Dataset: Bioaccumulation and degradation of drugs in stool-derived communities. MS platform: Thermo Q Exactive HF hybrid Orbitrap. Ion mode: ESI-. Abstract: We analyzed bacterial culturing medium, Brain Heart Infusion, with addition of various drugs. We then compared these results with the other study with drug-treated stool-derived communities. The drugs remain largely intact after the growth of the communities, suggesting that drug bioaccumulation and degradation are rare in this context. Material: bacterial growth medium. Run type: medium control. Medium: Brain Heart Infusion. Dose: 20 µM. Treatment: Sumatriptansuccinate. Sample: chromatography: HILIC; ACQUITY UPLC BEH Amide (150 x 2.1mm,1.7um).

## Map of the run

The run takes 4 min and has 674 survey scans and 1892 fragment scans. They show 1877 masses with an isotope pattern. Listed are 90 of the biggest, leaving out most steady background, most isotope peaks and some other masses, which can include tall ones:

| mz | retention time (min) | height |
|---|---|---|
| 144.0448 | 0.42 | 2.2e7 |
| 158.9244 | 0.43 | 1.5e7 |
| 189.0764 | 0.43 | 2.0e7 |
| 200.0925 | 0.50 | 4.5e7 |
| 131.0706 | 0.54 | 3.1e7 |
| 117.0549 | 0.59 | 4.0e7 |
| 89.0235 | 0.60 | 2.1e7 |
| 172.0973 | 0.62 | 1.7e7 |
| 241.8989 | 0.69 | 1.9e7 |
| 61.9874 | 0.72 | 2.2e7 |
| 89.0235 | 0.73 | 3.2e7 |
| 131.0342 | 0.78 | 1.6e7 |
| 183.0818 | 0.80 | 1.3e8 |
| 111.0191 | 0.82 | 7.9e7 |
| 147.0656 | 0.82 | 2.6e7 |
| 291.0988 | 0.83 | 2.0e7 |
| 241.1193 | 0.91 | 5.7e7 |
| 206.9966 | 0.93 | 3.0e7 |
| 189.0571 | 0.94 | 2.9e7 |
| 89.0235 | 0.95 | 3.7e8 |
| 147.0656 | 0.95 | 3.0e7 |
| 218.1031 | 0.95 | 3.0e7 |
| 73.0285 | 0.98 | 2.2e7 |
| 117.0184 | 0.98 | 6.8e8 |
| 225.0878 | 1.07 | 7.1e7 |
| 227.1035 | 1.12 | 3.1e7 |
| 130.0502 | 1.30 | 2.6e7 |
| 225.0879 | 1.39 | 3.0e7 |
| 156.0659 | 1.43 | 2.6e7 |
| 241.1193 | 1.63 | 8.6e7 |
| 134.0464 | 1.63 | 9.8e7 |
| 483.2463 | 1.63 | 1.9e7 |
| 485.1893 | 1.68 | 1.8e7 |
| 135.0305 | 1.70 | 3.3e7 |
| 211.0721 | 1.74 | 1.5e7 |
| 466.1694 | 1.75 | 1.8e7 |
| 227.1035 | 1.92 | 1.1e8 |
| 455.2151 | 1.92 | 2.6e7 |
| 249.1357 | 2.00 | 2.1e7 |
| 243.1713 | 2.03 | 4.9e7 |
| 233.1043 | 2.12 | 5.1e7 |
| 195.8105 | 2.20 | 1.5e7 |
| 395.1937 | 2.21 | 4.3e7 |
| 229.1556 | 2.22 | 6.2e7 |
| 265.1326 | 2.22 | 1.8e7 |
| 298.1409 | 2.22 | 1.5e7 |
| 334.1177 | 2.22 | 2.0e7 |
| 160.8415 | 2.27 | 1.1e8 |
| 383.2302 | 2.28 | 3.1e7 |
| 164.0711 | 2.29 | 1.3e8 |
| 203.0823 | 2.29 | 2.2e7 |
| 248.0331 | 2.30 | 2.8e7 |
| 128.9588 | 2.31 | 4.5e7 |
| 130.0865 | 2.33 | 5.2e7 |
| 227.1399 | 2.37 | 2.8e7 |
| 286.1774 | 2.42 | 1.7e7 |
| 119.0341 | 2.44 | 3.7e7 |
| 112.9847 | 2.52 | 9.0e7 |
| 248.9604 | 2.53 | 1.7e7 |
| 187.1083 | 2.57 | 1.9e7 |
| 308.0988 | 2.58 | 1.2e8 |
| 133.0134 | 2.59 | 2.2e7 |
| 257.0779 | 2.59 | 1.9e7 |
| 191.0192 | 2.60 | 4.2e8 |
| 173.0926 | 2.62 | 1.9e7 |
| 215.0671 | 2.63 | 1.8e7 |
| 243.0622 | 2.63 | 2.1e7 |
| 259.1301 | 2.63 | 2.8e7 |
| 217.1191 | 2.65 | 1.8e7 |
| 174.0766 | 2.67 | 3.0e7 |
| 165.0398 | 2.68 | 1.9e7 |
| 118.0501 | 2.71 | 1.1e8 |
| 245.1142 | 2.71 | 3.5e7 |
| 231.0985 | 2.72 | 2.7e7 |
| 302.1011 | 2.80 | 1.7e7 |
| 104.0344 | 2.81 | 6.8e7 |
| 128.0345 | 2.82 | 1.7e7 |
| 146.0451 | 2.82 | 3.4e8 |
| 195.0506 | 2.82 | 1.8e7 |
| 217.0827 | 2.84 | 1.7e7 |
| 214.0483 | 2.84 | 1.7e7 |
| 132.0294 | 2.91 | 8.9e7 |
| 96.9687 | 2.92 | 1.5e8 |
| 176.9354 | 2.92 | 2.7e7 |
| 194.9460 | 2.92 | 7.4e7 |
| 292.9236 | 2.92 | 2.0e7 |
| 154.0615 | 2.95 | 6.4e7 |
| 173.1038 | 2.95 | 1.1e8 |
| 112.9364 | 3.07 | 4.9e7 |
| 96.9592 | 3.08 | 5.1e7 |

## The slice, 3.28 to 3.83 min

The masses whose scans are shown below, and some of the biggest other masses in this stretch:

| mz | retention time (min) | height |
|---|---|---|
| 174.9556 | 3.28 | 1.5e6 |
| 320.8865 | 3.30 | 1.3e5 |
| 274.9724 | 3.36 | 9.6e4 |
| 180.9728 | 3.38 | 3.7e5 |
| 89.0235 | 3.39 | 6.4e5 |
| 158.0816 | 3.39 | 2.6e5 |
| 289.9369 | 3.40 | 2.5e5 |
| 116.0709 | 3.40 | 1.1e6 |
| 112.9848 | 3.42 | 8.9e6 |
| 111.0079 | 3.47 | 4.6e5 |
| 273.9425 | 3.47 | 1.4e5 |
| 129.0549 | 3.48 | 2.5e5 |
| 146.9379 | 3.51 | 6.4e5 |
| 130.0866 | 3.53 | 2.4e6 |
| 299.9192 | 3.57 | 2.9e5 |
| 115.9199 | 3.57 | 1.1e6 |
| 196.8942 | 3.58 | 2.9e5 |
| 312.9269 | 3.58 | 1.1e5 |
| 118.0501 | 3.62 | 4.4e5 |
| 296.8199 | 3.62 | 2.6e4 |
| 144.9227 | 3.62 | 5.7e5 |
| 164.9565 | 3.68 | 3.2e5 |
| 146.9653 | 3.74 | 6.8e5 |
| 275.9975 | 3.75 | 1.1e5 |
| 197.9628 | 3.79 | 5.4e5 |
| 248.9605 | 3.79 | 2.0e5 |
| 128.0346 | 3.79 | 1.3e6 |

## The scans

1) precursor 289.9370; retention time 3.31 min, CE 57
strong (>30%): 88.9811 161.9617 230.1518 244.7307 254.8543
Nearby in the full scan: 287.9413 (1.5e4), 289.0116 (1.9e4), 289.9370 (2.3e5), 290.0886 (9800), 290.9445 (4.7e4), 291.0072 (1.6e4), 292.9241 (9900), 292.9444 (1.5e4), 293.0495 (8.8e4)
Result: Reads as inorganic or metal-containing ion.

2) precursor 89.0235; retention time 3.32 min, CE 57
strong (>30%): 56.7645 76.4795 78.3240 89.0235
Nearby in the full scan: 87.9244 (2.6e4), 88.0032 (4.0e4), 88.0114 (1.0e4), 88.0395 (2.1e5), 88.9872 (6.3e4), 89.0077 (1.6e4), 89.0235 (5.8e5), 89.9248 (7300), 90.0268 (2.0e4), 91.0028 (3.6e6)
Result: Tentative composition C3H5O3-. May be an in-source fragment. Much of the strong signal is not assigned to this ion.

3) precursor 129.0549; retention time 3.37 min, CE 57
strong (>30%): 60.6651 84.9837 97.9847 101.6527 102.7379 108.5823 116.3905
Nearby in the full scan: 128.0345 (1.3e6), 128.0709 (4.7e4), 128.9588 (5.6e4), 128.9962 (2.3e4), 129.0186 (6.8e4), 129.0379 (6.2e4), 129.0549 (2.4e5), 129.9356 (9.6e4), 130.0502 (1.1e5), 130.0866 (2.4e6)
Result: Tentative composition C6H9O3-. This scan alone may not settle the call. Much of the strong signal is not assigned to this ion.

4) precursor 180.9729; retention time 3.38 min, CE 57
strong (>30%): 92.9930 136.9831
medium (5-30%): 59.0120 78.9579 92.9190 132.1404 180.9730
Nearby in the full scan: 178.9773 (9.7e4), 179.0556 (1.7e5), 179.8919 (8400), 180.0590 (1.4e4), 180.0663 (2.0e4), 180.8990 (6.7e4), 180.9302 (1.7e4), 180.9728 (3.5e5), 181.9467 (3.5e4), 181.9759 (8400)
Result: Reads as inorganic or metal-containing ion.

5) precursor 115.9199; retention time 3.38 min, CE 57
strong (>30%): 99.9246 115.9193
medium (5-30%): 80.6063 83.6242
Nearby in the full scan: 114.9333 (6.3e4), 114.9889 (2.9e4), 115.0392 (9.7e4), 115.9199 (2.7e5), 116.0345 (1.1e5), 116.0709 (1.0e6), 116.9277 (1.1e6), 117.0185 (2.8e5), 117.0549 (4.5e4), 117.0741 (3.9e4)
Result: Reads as inorganic or metal-containing ion. This scan alone may not settle the call. The spectrum may be mixed.

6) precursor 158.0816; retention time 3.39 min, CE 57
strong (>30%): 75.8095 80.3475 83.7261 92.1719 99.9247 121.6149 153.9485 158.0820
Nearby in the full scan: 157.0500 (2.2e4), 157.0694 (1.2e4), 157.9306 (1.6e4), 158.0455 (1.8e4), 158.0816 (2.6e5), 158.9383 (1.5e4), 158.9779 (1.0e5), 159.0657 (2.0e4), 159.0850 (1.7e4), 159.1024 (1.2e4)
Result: Tentative composition C7H12NO3-. This scan alone may not settle the call. Much of the strong signal is not assigned to this ion.

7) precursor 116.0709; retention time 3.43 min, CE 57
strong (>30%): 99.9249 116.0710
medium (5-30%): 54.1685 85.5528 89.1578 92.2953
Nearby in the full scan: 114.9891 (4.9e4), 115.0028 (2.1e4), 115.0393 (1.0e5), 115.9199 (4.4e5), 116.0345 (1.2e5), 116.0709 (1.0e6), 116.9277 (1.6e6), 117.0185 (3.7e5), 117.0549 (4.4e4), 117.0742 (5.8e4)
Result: Tentative composition C5H10NO2-. This scan alone may not settle the call.

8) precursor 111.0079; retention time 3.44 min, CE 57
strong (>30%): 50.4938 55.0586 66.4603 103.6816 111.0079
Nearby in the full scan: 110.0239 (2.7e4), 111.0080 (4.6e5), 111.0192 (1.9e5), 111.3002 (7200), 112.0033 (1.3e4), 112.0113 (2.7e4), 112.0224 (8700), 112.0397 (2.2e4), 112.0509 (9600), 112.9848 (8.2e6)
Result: The ion is C5H3O3-. This scan alone may not settle the call. Much of the strong signal is not assigned to this ion.

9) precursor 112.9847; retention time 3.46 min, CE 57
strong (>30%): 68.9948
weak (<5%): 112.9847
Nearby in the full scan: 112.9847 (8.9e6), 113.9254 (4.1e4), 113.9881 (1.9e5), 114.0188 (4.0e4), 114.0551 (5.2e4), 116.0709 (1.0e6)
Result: [M-H]- of C2HF3O2; best candidate, uncertain: Trifluoroacetic acid, O=C(O)C(F)(F)F. This scan alone may not settle the call.
Candidates for C2HF3O2 [M-H]-, with the chance of each: Trifluoroacetic acid, O=C(O)C(F)(F)F 55%; something else 45%
Assigned peaks: 112.9847 = C2F3O2- precursor; 68.9948 = CF3- (CO2 lost)

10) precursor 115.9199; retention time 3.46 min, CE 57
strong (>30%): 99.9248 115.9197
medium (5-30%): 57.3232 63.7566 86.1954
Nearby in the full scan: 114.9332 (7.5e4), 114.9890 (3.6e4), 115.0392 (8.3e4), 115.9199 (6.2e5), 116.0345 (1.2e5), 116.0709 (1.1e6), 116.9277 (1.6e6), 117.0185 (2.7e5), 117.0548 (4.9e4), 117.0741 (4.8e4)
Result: Reads as inorganic or metal-containing ion. This scan alone may not settle the call. The spectrum may be mixed.

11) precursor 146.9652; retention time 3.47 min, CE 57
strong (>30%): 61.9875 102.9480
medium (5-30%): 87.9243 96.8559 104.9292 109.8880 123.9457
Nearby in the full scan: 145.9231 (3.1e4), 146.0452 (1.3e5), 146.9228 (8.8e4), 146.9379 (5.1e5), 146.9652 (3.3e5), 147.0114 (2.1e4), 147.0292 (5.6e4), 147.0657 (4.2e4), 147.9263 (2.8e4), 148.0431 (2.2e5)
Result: Reads as inorganic or metal-containing ion. The spectrum may be mixed.

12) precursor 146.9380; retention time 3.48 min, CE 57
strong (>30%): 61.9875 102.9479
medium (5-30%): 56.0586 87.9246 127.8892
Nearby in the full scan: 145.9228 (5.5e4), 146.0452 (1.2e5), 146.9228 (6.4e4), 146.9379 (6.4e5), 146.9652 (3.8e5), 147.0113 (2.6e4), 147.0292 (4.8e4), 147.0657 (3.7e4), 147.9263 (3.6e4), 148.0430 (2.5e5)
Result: Reads as inorganic or metal-containing ion. The spectrum may be mixed.

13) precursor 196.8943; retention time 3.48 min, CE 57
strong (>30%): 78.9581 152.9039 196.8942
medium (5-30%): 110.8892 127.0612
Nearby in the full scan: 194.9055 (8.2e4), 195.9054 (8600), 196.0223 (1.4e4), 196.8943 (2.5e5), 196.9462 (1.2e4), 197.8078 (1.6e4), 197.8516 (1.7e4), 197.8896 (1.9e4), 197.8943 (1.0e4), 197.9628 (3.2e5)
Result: Reads as inorganic or metal-containing ion.

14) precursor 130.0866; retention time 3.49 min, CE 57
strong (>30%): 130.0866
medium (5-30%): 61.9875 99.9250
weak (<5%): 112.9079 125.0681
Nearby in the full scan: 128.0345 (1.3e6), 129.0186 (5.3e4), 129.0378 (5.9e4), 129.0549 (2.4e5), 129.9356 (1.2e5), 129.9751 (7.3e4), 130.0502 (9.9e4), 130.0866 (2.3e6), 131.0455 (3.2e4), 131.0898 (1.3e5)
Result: Tentative composition C6H12NO2-.

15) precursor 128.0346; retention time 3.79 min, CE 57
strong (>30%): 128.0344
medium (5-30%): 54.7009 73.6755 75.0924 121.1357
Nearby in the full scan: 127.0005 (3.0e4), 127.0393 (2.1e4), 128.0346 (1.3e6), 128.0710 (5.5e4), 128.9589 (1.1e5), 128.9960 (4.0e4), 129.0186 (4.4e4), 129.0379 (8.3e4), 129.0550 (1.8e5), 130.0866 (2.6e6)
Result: Tentative composition C5H6NO3-. This scan alone may not settle the call.

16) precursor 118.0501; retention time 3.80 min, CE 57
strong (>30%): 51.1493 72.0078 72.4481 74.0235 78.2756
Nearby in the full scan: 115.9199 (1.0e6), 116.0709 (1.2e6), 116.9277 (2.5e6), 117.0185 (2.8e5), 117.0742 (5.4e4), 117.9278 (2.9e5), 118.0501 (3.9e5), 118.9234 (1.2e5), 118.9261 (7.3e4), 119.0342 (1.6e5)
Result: C4H9NO3, seen as [M-H]-; assigned to threonine, CC(O)C(N)C(=O)O. Much of the strong signal is not assigned to this ion. The spectrum may be mixed.

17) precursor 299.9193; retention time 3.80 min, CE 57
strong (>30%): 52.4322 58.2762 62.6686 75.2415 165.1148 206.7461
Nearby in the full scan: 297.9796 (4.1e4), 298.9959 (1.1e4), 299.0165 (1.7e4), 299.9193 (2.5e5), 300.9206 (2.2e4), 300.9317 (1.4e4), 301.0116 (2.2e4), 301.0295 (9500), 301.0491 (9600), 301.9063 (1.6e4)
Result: Reads as inorganic or metal-containing ion. This scan alone may not settle the call.

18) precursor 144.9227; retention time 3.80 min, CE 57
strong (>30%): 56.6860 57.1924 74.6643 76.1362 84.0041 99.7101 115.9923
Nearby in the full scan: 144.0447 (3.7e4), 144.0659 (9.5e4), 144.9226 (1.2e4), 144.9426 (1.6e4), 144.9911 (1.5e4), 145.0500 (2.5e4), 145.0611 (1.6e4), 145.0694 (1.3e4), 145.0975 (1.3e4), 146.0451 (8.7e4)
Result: Reads as inorganic or metal-containing ion. This scan alone may not settle the call. The spectrum may be mixed.

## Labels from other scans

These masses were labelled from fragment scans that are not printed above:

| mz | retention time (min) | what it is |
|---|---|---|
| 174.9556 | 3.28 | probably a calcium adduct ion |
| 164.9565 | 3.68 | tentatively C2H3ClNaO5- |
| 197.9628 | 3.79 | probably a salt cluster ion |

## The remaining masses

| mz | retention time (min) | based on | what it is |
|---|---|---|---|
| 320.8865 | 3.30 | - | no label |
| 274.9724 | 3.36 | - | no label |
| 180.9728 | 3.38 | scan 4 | probably an inorganic or metal-containing ion |
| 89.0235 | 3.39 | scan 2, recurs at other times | tentatively C3H5O3- (the spectrum may be mixed) (perhaps background, or a peak's tail) |
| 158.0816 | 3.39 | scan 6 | tentatively C7H12NO3- (the spectrum may be mixed) |
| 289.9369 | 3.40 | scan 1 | probably an inorganic or metal-containing ion |
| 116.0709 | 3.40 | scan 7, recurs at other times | tentatively C5H10NO2- (perhaps background, or a peak's tail) |
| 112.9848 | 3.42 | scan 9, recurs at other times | tentatively Trifluoroacetic acid, C2HF3O2 [M-H]-, usually a lab contaminant (perhaps background, or a peak's tail) |
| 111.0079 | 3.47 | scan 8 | probably C5H3O3- (the spectrum may be mixed) |
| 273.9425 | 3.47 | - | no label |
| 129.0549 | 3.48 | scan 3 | tentatively C6H9O3- (the spectrum may be mixed) |
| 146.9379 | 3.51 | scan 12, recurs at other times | probably an inorganic or metal-containing ion (perhaps background, or a peak's tail) |
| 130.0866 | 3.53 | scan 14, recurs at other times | tentatively C6H12NO2- (perhaps background, or a peak's tail) |
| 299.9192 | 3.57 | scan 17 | probably an inorganic or metal-containing ion |
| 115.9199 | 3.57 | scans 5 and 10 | probably an inorganic or metal-containing ion |
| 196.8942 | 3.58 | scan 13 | probably an inorganic or metal-containing ion |
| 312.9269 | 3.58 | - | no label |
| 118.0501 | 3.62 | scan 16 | likely threonine, C4H9NO3 [M-H]- (the spectrum may be mixed) |
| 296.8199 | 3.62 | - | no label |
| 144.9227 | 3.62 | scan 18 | probably an inorganic or metal-containing ion |
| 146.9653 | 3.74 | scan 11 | probably an inorganic or metal-containing ion |
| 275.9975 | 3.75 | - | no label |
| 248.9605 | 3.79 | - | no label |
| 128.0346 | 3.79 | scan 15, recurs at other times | tentatively C5H6NO3- (perhaps background, or a peak's tail) |